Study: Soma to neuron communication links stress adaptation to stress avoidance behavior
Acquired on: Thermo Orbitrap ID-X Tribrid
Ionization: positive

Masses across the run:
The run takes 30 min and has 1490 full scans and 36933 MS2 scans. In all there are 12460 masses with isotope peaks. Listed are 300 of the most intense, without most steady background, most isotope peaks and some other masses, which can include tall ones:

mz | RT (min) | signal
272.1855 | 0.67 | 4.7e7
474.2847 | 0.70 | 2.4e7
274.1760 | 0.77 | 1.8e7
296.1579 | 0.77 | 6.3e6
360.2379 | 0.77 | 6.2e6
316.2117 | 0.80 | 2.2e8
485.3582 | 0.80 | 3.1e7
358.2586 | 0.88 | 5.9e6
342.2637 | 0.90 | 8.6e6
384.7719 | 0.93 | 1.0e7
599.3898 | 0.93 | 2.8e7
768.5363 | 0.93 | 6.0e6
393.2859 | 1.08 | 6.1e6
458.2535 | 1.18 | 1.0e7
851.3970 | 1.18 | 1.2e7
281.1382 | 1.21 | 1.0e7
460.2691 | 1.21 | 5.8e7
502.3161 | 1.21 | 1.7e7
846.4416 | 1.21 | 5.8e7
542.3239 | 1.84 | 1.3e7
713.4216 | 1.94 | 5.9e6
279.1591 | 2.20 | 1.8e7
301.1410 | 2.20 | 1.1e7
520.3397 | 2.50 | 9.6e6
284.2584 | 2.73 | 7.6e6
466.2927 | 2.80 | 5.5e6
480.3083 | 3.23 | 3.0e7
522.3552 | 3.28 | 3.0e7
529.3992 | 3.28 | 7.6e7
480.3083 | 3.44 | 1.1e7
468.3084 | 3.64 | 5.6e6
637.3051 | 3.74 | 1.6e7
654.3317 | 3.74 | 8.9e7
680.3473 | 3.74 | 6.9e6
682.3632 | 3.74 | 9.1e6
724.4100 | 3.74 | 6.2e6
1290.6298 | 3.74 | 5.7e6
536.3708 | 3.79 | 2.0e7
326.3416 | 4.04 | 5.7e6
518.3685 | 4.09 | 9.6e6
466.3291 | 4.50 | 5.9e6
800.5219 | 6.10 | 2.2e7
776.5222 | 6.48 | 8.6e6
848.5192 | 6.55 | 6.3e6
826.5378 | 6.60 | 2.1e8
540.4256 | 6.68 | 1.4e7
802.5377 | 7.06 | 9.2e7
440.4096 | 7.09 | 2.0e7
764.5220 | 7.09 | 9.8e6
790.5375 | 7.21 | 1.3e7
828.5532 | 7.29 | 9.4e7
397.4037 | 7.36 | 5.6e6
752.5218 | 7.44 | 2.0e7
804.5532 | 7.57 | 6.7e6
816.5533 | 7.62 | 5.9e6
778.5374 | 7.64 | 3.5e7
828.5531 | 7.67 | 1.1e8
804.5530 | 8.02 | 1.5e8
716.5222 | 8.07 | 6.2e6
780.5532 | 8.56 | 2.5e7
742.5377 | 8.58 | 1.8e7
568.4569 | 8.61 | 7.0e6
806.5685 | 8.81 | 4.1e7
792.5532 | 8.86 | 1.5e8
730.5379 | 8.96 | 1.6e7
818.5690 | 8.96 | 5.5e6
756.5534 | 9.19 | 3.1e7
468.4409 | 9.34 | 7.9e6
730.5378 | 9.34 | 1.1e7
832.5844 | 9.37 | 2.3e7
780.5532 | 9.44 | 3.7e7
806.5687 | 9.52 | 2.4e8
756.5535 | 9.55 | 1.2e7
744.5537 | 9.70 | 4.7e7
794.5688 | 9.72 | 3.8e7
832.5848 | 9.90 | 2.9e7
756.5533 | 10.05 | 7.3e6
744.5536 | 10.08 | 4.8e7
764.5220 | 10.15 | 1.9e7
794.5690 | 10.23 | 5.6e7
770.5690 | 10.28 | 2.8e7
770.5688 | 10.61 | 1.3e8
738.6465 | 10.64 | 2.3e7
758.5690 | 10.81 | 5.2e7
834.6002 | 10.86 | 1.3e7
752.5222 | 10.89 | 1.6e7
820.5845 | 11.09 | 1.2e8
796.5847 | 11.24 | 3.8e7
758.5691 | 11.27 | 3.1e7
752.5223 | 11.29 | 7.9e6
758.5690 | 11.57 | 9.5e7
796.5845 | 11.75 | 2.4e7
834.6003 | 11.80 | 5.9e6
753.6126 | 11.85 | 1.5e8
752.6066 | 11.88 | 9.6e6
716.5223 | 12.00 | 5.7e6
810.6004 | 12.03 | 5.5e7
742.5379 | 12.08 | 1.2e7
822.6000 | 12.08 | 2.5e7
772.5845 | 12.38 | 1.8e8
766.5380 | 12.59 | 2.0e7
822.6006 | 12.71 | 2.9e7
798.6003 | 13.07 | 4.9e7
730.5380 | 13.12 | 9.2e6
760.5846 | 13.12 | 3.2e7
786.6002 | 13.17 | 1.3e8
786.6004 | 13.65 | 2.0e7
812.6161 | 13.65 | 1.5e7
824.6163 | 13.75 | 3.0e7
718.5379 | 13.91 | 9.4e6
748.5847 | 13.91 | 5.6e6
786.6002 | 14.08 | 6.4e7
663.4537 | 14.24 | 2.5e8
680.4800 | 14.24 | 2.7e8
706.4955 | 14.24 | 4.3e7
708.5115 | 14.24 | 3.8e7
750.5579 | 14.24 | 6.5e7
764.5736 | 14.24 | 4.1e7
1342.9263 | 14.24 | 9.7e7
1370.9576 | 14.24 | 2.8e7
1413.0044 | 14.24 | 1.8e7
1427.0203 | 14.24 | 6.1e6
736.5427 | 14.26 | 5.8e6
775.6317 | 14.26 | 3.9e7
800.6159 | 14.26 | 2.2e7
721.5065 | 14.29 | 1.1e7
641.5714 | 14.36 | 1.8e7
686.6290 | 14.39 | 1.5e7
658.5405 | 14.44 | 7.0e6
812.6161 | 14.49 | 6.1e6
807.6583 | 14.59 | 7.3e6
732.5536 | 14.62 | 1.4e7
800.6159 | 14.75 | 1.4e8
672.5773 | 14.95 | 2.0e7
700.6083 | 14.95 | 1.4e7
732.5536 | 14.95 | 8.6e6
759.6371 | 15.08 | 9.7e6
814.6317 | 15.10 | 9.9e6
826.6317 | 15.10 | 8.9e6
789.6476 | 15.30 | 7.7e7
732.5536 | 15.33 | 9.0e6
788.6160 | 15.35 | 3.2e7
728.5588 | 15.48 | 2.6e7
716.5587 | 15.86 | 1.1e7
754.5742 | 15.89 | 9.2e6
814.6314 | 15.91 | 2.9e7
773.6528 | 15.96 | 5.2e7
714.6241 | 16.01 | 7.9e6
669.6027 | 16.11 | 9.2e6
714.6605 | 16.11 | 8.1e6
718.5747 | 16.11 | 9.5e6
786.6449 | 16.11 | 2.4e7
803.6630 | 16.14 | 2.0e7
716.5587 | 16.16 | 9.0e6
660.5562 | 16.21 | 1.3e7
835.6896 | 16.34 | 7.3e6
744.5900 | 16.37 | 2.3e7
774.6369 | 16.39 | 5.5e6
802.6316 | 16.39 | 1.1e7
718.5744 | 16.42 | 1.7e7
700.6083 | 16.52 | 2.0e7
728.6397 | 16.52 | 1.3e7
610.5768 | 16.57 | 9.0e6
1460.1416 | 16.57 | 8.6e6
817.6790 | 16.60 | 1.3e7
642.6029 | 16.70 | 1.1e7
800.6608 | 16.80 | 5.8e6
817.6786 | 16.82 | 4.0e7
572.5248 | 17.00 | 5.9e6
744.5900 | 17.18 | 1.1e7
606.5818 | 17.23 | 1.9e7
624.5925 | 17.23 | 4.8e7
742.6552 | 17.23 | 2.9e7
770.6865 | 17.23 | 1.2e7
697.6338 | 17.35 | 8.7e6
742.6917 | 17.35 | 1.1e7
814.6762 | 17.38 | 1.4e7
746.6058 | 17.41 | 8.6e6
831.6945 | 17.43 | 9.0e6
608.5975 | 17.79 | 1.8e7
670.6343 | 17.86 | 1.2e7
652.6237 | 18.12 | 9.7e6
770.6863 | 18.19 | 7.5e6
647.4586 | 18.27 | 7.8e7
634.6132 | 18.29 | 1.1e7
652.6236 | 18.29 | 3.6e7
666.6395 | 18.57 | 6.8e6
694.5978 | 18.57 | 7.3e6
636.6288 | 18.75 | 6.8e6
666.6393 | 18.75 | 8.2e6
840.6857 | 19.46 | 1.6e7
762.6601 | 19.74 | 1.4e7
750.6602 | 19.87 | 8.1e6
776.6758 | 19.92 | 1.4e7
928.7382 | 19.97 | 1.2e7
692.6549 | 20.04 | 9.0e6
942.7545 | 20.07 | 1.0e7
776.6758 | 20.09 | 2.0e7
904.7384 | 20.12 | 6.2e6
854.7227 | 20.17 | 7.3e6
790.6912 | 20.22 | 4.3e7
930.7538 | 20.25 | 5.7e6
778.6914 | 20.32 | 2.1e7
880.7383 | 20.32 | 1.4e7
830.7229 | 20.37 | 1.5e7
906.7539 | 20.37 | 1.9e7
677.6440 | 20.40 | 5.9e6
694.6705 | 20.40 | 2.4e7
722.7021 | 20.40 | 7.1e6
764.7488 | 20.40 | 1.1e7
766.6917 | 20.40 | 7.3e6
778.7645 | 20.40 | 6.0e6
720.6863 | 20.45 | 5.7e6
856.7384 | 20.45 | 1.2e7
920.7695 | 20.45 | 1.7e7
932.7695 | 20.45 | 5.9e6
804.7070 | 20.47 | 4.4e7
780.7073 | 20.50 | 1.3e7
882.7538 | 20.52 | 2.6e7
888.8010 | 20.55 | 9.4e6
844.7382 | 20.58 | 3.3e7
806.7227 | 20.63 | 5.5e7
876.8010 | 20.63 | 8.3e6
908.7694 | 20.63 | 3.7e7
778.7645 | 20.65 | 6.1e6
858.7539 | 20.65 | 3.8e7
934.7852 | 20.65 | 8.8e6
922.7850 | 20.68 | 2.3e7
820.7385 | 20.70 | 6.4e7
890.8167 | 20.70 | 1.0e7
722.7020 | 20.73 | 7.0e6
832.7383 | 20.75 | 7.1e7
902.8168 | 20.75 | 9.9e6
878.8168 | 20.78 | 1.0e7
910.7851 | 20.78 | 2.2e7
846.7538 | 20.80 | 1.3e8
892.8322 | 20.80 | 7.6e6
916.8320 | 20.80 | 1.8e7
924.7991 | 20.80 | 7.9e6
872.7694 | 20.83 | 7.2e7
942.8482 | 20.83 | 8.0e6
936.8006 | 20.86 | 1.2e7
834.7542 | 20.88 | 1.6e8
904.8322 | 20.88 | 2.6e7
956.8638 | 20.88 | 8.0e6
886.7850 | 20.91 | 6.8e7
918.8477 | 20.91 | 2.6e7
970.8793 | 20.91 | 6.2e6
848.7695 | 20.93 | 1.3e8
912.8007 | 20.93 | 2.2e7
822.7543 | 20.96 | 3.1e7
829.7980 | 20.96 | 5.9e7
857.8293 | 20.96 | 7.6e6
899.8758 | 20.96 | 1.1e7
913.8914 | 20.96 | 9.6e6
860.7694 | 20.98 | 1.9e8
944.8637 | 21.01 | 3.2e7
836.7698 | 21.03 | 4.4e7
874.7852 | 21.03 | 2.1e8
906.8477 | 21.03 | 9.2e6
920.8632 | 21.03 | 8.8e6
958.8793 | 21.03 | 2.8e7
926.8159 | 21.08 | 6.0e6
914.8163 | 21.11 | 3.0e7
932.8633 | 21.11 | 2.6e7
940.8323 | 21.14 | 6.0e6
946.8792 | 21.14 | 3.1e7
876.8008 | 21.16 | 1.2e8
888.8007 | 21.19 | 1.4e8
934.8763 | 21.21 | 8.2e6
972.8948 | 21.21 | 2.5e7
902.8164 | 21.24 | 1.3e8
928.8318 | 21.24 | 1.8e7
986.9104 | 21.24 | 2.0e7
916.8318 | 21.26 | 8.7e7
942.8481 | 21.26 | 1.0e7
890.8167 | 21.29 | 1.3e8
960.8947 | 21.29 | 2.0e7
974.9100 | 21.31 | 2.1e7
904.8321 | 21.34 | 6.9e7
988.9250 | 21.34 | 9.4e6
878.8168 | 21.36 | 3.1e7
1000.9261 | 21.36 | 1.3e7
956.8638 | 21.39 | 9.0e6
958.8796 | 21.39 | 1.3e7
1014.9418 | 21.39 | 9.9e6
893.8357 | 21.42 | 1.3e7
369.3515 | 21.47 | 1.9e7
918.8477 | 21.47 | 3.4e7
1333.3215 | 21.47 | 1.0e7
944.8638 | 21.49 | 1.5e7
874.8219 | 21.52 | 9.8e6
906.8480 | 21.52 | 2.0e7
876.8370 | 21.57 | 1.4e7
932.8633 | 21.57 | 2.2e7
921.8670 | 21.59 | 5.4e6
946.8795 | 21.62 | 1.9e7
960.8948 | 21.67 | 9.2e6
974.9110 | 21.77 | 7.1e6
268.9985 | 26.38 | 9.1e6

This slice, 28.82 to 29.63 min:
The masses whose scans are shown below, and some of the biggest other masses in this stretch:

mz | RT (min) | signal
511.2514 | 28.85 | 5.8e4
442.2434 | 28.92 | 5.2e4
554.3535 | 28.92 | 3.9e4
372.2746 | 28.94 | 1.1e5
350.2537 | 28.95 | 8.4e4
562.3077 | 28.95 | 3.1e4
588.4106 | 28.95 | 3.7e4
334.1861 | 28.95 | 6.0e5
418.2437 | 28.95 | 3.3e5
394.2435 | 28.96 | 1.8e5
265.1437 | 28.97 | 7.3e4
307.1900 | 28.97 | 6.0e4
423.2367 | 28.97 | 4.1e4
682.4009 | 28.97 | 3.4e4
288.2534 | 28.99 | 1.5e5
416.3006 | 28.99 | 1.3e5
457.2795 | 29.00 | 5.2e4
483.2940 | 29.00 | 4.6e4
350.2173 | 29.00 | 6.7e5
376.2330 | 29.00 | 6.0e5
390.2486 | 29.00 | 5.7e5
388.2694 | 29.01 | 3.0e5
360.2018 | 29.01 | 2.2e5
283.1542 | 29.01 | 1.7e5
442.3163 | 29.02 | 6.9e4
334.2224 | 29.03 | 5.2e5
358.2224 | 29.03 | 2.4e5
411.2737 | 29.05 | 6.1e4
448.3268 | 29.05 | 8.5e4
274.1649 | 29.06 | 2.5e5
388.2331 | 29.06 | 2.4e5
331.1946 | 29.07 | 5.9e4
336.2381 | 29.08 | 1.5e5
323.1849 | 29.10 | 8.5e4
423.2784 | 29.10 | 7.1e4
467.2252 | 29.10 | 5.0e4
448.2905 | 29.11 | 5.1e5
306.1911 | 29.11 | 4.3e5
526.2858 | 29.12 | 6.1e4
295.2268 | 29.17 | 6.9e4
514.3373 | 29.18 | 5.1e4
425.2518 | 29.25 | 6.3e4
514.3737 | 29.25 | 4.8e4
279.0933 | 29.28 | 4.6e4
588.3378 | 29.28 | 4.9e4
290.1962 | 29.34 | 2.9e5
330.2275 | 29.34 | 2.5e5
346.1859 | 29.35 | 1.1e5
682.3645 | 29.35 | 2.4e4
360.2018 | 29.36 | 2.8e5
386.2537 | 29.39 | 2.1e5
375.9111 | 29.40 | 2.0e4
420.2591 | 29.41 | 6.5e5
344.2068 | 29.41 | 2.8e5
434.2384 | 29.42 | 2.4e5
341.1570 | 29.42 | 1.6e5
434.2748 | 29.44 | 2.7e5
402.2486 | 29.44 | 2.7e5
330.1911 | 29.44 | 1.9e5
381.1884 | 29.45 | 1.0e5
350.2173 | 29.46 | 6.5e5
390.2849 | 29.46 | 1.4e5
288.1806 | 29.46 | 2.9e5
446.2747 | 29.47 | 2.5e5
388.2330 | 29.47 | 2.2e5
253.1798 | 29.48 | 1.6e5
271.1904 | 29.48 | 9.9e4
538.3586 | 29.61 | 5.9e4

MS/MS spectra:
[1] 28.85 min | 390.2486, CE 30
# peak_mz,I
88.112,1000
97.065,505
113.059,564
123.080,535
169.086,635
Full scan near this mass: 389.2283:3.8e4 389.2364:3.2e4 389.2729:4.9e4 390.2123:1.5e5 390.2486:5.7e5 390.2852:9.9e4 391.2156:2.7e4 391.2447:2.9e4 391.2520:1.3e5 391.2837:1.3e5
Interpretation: Best ion formula, uncertain: C19H36NO7+. Estimated probability 0.69.
Assigned peaks:
  169.086 C9H13O3+
  123.080 C8H11O+
  113.059 C6H9O2+
  97.065 C6H9O+
  88.112 C5H14N+

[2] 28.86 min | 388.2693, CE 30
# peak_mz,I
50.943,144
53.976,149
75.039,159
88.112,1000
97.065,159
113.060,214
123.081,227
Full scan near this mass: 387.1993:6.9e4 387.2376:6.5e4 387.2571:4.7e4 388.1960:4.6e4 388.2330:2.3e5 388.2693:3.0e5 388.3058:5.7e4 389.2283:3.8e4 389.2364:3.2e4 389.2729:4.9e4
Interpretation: Best ion formula, uncertain: C20H38NO6+. Estimated probability 0.50. The spectrum may be mixed.
Assigned peaks:
  123.081 C8H11O+
  113.060 C6H9O2+
  97.065 C6H9O+
  88.112 C5H14N+

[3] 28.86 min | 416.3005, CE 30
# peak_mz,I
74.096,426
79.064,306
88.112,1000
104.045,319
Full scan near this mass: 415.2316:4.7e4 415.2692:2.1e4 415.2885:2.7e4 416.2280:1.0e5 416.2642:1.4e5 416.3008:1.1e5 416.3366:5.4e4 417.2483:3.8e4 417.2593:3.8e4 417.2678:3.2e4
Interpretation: Best ion formula, uncertain: C22H42NO6+. A better scan would help confirm this. Estimated probability 0.73. The spectrum may be mixed.
Assigned peaks:
  88.112 C5H14N+
  74.096 C4H12N+

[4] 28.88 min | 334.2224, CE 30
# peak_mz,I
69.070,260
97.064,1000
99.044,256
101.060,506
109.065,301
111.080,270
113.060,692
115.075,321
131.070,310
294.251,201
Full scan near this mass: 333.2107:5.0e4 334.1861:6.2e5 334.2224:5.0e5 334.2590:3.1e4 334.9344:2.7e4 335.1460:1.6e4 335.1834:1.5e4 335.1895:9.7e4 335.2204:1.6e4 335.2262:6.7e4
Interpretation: C16H32NO6+; most likely C16H28O6 as [M+NH4]+. No structure assigned. Estimated probability 0.75. The spectrum may be mixed.
Assigned peaks:
  131.070 C6H11O3+
  115.075 C6H11O2+
  113.060 C6H9O2+
  111.080 C7H11O+
  109.065 C7H9O+
  101.060 C5H9O2+
  99.044 C5H7O2+
  97.064 C6H9O+
  69.070 C5H9+

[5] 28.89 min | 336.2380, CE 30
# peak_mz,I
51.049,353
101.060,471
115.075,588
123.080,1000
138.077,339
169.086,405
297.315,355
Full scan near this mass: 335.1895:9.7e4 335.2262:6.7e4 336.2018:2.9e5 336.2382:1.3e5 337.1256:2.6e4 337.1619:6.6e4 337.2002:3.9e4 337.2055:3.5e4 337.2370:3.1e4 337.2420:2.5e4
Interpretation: Best ion formula, uncertain: C16H34NO6+. A better scan would help confirm this. Estimated probability 0.86. The spectrum may be mixed.
Assigned peaks:
  169.086 C9H13O3+
  123.080 C8H11O+
  115.075 C6H11O2+
  101.060 C5H9O2+

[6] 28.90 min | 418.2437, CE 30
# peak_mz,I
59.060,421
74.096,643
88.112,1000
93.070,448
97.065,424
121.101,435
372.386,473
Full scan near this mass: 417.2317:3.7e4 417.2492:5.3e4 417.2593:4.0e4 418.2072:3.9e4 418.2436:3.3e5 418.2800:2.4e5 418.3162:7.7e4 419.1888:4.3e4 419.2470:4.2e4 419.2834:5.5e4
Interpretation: Best ion formula, uncertain: C20H36NO8+. This ion alone may not settle the call. Estimated probability 0.67. The spectrum may be mixed.
Assigned peaks:
  121.101 C9H13+
  97.065 C6H9O+
  93.070 C7H9+
  88.112 C5H14N+
  74.096 C4H12N+

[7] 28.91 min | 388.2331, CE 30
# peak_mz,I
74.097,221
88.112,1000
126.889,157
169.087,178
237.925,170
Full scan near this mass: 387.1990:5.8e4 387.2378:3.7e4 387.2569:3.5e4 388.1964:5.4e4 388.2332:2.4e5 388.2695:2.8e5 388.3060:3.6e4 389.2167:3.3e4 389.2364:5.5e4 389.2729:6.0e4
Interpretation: Best ion formula, uncertain: C19H34NO7+. A better scan would help confirm this. Estimated probability 0.83. The spectrum may be mixed.
Assigned peaks:
  88.112 C5H14N+
  74.097 C4H12N+

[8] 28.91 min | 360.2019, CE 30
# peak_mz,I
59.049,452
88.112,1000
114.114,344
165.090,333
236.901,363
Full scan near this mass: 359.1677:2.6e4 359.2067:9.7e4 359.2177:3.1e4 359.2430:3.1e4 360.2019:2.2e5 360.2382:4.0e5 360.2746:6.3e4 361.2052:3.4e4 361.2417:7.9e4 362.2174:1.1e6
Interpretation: Best ion formula, uncertain: C17H30NO7+. A better scan would help confirm this. Estimated probability 0.69. The spectrum may be mixed.
Assigned peaks:
  165.090 C10H13O2+
  88.112 C5H14N+
  59.049 C3H7O+

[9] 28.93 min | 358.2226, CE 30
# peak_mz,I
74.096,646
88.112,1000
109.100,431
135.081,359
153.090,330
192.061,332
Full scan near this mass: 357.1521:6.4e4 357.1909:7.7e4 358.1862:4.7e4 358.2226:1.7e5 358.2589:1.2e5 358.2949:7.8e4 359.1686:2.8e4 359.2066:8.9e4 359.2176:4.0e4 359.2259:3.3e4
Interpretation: Best ion formula, uncertain: C18H32NO6+. A better scan would help confirm this. Estimated probability 0.85. The spectrum may be mixed.
Assigned peaks:
  153.090 C9H13O2+
  135.081 C9H11O+
  109.100 C8H13+
  88.112 C5H14N+
  74.096 C4H12N+

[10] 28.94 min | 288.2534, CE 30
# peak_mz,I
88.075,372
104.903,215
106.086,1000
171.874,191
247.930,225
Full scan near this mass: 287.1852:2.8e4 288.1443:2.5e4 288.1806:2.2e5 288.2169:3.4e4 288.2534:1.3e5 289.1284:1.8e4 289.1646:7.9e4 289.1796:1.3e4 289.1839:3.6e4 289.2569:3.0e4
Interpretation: C16H34NO3+; most likely C16H33NO3 as [M+H]+. No structure assigned. Estimated probability 0.88. The spectrum may be mixed.
Assigned peaks:
  106.086 C4H12NO2+
  88.075 C4H10NO+
Chance of each structure for C16H33NO3 [M+H]+:
  Lauryl diethanolamide, CCCCCCCCCCCC(=O)N(CCO)CCO (32%)
  none of these (68%)

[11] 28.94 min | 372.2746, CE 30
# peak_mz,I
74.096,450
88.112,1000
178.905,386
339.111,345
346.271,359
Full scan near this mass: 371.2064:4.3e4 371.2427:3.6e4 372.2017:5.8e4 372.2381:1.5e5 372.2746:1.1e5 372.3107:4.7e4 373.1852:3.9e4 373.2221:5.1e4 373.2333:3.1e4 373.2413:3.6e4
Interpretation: Best ion formula, uncertain: C20H38NO5+. Estimated probability 0.68. The spectrum may be mixed.
Assigned peaks:
  88.112 C5H14N+
  74.096 C4H12N+

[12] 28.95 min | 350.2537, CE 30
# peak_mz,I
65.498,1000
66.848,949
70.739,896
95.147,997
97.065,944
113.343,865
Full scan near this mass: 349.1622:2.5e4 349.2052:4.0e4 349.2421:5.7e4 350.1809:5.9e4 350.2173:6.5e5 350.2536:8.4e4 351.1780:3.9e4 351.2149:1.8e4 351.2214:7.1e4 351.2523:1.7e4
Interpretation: Best ion formula, uncertain: C17H36NO6+. A better scan would help confirm this. Some main peaks are unassigned, so the spectrum may be mixed. The spectrum may be mixed.

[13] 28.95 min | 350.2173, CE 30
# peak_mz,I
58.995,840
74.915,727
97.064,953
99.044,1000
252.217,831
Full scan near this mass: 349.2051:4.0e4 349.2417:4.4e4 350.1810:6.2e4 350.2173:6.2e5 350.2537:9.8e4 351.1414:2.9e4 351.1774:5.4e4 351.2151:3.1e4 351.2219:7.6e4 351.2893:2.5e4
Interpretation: Best ion formula, uncertain: C16H32NO7+. A better scan would help confirm this.

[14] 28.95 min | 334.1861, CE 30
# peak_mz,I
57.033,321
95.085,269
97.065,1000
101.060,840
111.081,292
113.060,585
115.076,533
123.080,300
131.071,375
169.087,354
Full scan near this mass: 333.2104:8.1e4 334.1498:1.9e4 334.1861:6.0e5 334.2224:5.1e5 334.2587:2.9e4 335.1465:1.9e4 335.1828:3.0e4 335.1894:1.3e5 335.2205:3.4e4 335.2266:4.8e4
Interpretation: C15H28NO7+; most likely C15H24O7 as [M+NH4]+. No structure assigned. Estimated probability 0.78. The spectrum may be mixed.
Assigned peaks:
  169.087 C9H13O3+
  131.071 C6H11O3+
  123.080 C8H11O+
  115.076 C6H11O2+
  113.060 C6H9O2+
  111.081 C7H11O+
  101.060 C5H9O2+
  97.065 C6H9O+
  95.085 C7H11+
  57.033 C3H5O+

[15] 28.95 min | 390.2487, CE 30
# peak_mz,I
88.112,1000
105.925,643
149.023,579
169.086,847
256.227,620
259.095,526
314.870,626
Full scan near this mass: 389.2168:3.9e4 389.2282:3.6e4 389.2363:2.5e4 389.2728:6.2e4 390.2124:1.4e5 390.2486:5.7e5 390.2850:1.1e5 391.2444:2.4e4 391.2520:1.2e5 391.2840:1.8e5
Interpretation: Best ion formula, uncertain: C19H36NO7+. A better scan would help confirm this. Estimated probability 0.76.
Assigned peaks:
  256.227 C15H30NO2+
  169.086 C9H13O3+
  149.023 C8H5O3+
  88.112 C5H14N+

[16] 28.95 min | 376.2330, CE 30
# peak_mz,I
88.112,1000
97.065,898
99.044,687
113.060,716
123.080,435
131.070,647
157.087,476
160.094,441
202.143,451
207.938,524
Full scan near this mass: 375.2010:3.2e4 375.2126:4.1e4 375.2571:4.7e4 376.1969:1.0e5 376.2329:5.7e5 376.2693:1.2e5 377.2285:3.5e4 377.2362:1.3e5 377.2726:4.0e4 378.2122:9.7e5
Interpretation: Best ion formula, uncertain: C18H34NO7+. A better scan would help confirm this. Estimated probability 0.88.
Assigned peaks:
  202.143 C10H20NO3+
  131.070 C6H11O3+
  123.080 C8H11O+
  113.060 C6H9O2+
  99.044 C5H7O2+
  97.065 C6H9O+
  88.112 C5H14N+

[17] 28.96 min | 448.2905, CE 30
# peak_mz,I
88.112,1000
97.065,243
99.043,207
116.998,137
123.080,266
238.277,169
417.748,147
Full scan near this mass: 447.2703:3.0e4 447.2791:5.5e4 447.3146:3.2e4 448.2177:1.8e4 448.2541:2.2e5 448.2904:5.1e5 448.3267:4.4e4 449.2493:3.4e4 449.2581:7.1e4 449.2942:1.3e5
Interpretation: Best ion formula, uncertain: C22H42NO8+. Estimated probability 0.51.
Assigned peaks:
  123.080 C8H11O+
  99.043 C5H7O2+
  97.065 C6H9O+
  88.112 C5H14N+

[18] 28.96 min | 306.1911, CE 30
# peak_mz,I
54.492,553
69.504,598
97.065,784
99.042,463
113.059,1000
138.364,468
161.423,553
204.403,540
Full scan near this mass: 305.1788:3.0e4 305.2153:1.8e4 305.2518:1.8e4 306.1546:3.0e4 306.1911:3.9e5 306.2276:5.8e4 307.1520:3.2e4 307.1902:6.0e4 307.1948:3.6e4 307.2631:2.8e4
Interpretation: Best ion formula, uncertain: C14H28NO6+. A better scan would help confirm this. Some main peaks are unassigned, so the spectrum may be mixed.

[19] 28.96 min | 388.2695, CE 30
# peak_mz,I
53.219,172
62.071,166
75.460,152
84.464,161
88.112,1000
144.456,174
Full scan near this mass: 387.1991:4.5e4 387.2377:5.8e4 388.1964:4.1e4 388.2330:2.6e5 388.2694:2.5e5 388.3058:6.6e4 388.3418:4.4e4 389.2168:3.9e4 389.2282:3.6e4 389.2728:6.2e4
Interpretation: Best ion formula, uncertain: C20H38NO6+. A better scan would help confirm this. Estimated probability 0.77. The spectrum may be mixed.
Assigned peaks:
  88.112 C5H14N+

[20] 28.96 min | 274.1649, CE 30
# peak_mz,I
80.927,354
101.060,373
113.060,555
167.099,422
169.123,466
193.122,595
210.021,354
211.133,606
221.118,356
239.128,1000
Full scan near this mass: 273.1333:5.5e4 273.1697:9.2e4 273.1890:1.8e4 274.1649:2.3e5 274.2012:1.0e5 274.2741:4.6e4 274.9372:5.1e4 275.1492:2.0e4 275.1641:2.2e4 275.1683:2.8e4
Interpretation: Ion formula C13H24NO5+; adduct and structure open. A better scan would help confirm this. Estimated probability 0.96.
Assigned peaks:
  239.128 C13H19O4+ (loss of H2O + NH3)
  221.118 C13H17O3+ (loss of 2 H2O + NH3)
  211.133 C12H19O3+ (loss of CH5NO2)
  193.122 C12H17O2+
  169.123 C10H17O2+
  113.060 C6H9O2+
  101.060 C5H9O2+

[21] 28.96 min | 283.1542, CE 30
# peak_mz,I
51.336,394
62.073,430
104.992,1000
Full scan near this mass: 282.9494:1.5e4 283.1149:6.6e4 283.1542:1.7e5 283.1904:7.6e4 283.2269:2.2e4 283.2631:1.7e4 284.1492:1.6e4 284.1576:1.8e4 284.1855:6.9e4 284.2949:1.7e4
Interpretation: Best ion formula, uncertain: C15H23O5+. This ion alone may not settle the call. Some main peaks are unassigned, so the spectrum may be mixed. The spectrum may be mixed.

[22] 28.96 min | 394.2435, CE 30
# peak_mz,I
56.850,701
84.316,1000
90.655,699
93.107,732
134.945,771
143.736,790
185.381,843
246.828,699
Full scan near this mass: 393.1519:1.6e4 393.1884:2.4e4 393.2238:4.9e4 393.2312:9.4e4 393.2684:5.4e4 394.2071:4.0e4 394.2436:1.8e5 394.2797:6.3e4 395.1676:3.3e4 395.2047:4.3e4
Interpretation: Best ion formula, uncertain: C18H36NO8+. This ion alone may not settle the call. Some main peaks are unassigned, so the spectrum may be mixed.

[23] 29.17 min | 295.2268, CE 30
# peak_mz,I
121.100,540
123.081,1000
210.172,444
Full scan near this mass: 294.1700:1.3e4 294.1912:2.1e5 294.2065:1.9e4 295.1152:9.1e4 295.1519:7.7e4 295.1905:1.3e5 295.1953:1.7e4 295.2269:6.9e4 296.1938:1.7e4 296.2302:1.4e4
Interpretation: Ion formula C18H31O3+; adduct and structure open. Estimated probability 0.96.
Assigned peaks:
  123.081 C8H11O+
  121.100 C9H13+
Chance of each structure for C18H30O3 [M+H]+:
  CCCCC(C)CC1(CC)C=C(CC)C(=CC(=O)OC)O1 (18%)
  Plakortone E, CCC=CC(CC)CC1(CC)CC2(CC)OC(=O)CC2O1 (8%)
  none of these (74%)

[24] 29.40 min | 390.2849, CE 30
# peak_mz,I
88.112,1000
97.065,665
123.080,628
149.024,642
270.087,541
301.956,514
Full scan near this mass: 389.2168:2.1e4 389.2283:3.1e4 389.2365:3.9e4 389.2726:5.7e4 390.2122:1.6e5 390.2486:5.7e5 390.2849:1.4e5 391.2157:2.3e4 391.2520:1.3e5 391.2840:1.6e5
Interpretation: Best ion formula, uncertain: C20H40NO6+. Estimated probability 0.62. The spectrum may be mixed.
Assigned peaks:
  149.024 C8H5O3+
  123.080 C8H11O+
  97.065 C6H9O+
  88.112 C5H14N+

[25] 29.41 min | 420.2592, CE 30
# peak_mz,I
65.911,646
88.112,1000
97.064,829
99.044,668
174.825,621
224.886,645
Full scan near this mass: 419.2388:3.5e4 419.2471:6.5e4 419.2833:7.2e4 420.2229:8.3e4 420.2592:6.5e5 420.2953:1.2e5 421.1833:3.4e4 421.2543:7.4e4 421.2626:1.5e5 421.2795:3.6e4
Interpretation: Ion formula C20H38NO8+; adduct and structure open. A better scan would help confirm this. Estimated probability 0.93.
Assigned peaks:
  99.044 C5H7O2+
  97.064 C6H9O+
  88.112 C5H14N+

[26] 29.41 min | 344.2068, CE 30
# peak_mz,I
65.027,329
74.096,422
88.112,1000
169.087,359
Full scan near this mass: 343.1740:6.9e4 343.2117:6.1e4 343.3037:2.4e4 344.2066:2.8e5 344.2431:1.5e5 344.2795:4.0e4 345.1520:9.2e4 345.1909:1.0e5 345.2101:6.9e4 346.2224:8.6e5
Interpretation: Best ion formula, uncertain: C17H30NO6+. A better scan would help confirm this. Estimated probability 0.84.
Assigned peaks:
  88.112 C5H14N+
  74.096 C4H12N+

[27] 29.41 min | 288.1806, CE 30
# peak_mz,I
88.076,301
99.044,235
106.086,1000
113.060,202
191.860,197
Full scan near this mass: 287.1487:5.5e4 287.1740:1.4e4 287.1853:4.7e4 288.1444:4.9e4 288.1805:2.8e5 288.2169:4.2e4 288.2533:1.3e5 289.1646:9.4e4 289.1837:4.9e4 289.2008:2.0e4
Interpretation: Best ion formula, uncertain: C14H26NO5+. Estimated probability 0.90.
Assigned peaks:
  113.060 C6H9O2+
  106.086 C4H12NO2+
  99.044 C5H7O2+
  88.076 C4H10NO+

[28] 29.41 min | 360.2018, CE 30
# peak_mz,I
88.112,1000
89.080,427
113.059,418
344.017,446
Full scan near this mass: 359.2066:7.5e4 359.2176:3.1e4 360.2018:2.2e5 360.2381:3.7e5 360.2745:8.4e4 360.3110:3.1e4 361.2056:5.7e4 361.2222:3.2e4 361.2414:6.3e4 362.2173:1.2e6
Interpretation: Best ion formula, uncertain: C17H30NO7+. A better scan would help confirm this. Estimated probability 0.83. The spectrum may be mixed.
Assigned peaks:
  113.059 C6H9O2+
  88.112 C5H14N+

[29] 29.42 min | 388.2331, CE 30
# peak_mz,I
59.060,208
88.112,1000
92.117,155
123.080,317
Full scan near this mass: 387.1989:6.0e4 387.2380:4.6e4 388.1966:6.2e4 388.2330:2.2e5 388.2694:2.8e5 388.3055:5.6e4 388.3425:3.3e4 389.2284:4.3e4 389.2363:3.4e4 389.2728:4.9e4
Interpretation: Best ion formula, uncertain: C19H34NO7+. A better scan would help confirm this. Estimated probability 0.86. The spectrum may be mixed.
Assigned peaks:
  123.080 C8H11O+
  88.112 C5H14N+

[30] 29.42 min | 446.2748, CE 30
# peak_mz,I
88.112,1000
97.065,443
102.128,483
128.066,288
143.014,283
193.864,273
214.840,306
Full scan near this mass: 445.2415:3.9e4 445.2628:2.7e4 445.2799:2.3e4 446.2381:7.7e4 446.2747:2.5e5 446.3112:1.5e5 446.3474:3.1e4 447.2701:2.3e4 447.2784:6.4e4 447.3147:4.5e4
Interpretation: Best ion formula, uncertain: C22H40NO8+. A better scan would help confirm this. Estimated probability 0.83. The spectrum may be mixed.
Assigned peaks:
  102.128 C6H16N+
  97.065 C6H9O+
  88.112 C5H14N+

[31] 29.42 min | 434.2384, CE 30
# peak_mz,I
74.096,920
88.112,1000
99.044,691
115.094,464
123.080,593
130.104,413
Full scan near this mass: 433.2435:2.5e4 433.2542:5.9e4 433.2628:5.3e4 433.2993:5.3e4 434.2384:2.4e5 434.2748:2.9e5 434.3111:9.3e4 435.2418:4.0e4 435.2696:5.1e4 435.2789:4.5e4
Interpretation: Best ion formula, uncertain: C20H36NO9+. A better scan would help confirm this. Estimated probability 0.77. The spectrum may be mixed.
Assigned peaks:
  123.080 C8H11O+
  99.044 C5H7O2+
  88.112 C5H14N+
  74.096 C4H12N+

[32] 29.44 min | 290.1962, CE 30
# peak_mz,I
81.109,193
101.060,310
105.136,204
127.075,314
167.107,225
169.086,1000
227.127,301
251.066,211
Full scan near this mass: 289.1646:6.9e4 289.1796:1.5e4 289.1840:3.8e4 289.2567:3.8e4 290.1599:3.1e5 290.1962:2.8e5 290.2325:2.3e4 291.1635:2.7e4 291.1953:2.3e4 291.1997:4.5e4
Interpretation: C14H28NO5+; most likely C14H24O5 as [M+NH4]+. No structure assigned. Some main peaks are unassigned, so the spectrum may be mixed. The spectrum may be mixed.

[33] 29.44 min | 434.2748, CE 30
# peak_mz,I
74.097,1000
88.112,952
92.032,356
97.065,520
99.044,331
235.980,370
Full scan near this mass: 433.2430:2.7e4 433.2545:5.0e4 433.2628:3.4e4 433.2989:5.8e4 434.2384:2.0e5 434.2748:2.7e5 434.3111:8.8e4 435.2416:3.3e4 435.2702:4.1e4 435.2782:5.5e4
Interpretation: Best ion formula, uncertain: C21H40NO8+. A better scan would help confirm this. Estimated probability 0.85. The spectrum may be mixed.
Assigned peaks:
  99.044 C5H7O2+
  97.065 C6H9O+
  88.112 C5H14N+
  74.097 C4H12N+

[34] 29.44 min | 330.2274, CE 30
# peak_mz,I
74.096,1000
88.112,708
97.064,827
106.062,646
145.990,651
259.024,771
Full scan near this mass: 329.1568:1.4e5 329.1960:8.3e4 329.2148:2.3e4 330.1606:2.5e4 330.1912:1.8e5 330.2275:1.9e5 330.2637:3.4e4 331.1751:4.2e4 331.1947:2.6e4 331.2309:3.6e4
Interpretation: Best ion formula, uncertain: C17H32NO5+. Estimated probability 0.79. The spectrum may be mixed.
Assigned peaks:
  97.064 C6H9O+
  88.112 C5H14N+
  74.096 C4H12N+

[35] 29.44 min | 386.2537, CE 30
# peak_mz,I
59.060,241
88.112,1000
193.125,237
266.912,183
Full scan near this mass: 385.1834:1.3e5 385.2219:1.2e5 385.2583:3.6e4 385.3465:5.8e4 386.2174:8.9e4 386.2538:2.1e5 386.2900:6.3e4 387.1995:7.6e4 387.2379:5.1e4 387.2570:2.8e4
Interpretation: Best ion formula, uncertain: C20H36NO6+. A better scan would help confirm this. Estimated probability 0.77. The spectrum may be mixed.
Assigned peaks:
  88.112 C5H14N+

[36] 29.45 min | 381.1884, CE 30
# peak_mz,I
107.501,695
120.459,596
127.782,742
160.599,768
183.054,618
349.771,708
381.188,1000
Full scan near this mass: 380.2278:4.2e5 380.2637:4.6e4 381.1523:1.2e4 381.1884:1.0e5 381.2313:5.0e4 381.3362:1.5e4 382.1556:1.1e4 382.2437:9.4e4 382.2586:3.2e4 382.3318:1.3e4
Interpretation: Best ion formula, uncertain: C18H30NaO7+. This ion alone may not settle the call. Some main peaks are unassigned, so the spectrum may be mixed.

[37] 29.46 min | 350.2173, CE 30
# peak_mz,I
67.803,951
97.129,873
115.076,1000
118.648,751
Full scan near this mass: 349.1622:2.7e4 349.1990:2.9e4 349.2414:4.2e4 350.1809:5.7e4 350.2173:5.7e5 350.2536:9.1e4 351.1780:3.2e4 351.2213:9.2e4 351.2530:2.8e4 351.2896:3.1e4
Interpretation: Best ion formula, uncertain: C16H32NO7+. A better scan would help confirm this. Some main peaks are unassigned, so the spectrum may be mixed.

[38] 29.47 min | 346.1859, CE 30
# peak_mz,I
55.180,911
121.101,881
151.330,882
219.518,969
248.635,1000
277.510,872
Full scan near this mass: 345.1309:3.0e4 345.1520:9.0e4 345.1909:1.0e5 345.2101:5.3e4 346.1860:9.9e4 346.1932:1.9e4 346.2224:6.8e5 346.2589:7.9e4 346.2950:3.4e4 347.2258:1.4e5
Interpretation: Best ion formula, uncertain: C16H28NO7+. A better scan would help confirm this. Some main peaks are unassigned, so the spectrum may be mixed. The spectrum may be mixed.

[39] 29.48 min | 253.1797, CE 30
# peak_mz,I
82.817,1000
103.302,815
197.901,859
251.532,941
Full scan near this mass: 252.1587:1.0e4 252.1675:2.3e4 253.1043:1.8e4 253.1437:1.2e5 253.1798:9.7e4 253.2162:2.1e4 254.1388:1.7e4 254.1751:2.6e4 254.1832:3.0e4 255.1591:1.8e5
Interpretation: Ion formula C15H25O3+; adduct and structure open. A better scan would help confirm this. Some main peaks are unassigned, so the spectrum may be mixed. The spectrum may be mixed.

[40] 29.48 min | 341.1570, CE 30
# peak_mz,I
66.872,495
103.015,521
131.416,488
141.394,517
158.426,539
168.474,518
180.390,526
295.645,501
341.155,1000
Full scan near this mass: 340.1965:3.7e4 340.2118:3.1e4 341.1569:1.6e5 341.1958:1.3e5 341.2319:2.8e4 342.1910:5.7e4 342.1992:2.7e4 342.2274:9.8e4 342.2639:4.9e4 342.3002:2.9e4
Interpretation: Ion formula C15H26NaO7+; adduct and structure open. This ion alone may not settle the call. Some main peaks are unassigned, so the spectrum may be mixed. The spectrum may be mixed.

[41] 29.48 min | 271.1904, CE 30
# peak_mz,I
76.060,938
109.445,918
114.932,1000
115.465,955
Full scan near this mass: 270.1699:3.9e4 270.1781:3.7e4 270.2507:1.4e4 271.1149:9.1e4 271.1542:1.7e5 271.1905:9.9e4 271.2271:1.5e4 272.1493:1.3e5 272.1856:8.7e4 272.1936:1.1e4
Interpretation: Best ion formula, uncertain: C15H27O4+. A better scan would help confirm this. Some main peaks are unassigned, so the spectrum may be mixed. The spectrum may be mixed.

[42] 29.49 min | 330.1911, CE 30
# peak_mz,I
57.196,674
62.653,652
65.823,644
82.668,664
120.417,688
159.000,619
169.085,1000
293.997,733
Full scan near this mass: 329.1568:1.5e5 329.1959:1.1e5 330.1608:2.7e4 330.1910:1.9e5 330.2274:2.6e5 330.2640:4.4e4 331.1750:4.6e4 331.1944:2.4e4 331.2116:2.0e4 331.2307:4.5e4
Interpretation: Best ion formula, uncertain: C16H28NO6+. A better scan would help confirm this. Some main peaks are unassigned, so the spectrum may be mixed. The spectrum may be mixed.

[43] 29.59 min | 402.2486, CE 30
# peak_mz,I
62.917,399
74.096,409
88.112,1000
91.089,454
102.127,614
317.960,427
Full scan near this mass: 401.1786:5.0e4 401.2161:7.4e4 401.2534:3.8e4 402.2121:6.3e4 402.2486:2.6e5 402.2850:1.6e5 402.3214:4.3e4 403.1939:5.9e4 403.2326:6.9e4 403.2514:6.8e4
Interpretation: Ion formula C20H36NO7+; adduct and structure open. This ion alone may not settle the call. Estimated probability 0.90.
Assigned peaks:
  102.127 C6H16N+
  88.112 C5H14N+
  74.096 C4H12N+

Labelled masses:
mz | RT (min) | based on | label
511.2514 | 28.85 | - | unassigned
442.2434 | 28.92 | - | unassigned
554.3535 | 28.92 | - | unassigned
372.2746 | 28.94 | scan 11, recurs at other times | tentatively C20H38NO5+ (the spectrum may be mixed) (perhaps background, or a peak's tail)
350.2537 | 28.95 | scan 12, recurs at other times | tentatively C17H36NO6+ (the spectrum may be mixed) (perhaps background, or a peak's tail)
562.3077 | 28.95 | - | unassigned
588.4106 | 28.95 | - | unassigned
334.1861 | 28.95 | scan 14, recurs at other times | probably C15H24O7 [M+NH4]+ (the spectrum may be mixed) (perhaps background, or a peak's tail)
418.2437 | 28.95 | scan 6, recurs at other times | tentatively C20H36NO8+ (the spectrum may be mixed) (perhaps background, or a peak's tail)
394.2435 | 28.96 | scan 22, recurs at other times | tentatively C18H36NO8+ (the spectrum may be mixed) (perhaps background, or a peak's tail)
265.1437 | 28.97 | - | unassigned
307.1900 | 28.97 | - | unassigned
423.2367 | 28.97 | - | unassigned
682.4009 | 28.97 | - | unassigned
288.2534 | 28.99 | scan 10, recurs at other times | probably C16H33NO3 [M+H]+ (the spectrum may be mixed) (perhaps background, or a peak's tail)
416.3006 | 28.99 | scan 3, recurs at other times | tentatively C22H42NO6+ (the spectrum may be mixed) (perhaps background, or a peak's tail)
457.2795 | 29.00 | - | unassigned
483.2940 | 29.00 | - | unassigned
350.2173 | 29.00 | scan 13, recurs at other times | tentatively C16H32NO7+ (perhaps background, or a peak's tail)
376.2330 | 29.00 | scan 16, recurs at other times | tentatively C18H34NO7+ (perhaps background, or a peak's tail)
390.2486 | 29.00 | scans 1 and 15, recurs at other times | tentatively C19H36NO7+ (perhaps background, or a peak's tail)
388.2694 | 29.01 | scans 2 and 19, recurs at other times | tentatively C20H38NO6+ (the spectrum may be mixed) (perhaps background, or a peak's tail)
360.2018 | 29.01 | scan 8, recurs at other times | tentatively C17H30NO7+ (the spectrum may be mixed) (perhaps background, or a peak's tail)
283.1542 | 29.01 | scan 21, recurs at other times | tentatively C15H23O5+ (the spectrum may be mixed) (perhaps background, or a peak's tail)
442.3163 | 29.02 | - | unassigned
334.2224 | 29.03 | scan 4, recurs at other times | probably C16H28O6 [M+NH4]+ (the spectrum may be mixed) (perhaps background, or a peak's tail)
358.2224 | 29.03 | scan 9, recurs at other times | tentatively C18H32NO6+ (the spectrum may be mixed) (perhaps background, or a peak's tail)
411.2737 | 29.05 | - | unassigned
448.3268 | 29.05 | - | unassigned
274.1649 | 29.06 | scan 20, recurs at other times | probably C13H24NO5+ (perhaps background, or a peak's tail)
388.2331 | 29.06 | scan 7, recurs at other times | tentatively C19H34NO7+ (the spectrum may be mixed) (perhaps background, or a peak's tail)
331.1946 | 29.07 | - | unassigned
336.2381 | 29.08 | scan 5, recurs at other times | tentatively C16H34NO6+ (the spectrum may be mixed) (perhaps background, or a peak's tail)
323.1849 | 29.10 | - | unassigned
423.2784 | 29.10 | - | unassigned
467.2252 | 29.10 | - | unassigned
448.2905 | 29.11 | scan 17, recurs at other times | tentatively C22H42NO8+ (perhaps background, or a peak's tail)
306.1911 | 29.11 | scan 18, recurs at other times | tentatively C14H28NO6+ (the spectrum may be mixed) (perhaps background, or a peak's tail)
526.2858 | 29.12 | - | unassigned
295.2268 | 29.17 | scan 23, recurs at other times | C18H31O3+ (perhaps background, or a peak's tail)
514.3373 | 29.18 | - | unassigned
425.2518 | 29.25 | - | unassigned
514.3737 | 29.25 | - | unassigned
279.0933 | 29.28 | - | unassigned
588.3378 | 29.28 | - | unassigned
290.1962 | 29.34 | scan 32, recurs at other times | probably C14H24O5 [M+NH4]+ (the spectrum may be mixed) (perhaps background, or a peak's tail)
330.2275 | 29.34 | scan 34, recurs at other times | tentatively C17H32NO5+ (the spectrum may be mixed) (perhaps background, or a peak's tail)
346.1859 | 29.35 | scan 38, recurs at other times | tentatively C16H28NO7+ (the spectrum may be mixed) (perhaps background, or a peak's tail)
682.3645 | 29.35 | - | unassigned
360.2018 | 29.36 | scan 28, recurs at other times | tentatively C17H30NO7+ (the spectrum may be mixed) (perhaps background, or a peak's tail)
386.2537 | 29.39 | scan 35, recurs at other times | tentatively C20H36NO6+ (the spectrum may be mixed) (perhaps background, or a peak's tail)
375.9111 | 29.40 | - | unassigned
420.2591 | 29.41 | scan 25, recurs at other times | probably C20H38NO8+ (perhaps background, or a peak's tail)
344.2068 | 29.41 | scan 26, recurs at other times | tentatively C17H30NO6+ (perhaps background, or a peak's tail)
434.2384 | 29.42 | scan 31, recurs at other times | tentatively C20H36NO9+ (the spectrum may be mixed) (perhaps background, or a peak's tail)
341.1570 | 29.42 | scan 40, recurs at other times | probably C15H26NaO7+ (the spectrum may be mixed) (perhaps background, or a peak's tail)
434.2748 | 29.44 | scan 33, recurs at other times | tentatively C21H40NO8+ (the spectrum may be mixed) (perhaps background, or a peak's tail)
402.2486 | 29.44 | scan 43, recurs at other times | probably C20H36NO7+ (perhaps background, or a peak's tail)
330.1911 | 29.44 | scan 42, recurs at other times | tentatively C16H28NO6+ (the spectrum may be mixed) (perhaps background, or a peak's tail)
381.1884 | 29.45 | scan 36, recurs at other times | tentatively C18H30NaO7+ (the spectrum may be mixed) (perhaps background, or a peak's tail)
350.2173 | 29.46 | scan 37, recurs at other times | tentatively C16H32NO7+ (the spectrum may be mixed) (perhaps background, or a peak's tail)
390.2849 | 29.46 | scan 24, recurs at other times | tentatively C20H40NO6+ (the spectrum may be mixed) (perhaps background, or a peak's tail)
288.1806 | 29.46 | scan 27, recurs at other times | tentatively C14H26NO5+ (perhaps background, or a peak's tail)
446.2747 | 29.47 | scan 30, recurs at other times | tentatively C22H40NO8+ (the spectrum may be mixed) (perhaps background, or a peak's tail)
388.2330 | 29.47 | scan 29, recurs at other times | tentatively C19H34NO7+ (the spectrum may be mixed) (perhaps background, or a peak's tail)
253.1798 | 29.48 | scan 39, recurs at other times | probably C15H25O3+ (the spectrum may be mixed) (perhaps background, or a peak's tail)
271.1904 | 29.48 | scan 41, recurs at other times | tentatively C15H27O4+ (the spectrum may be mixed) (perhaps background, or a peak's tail)
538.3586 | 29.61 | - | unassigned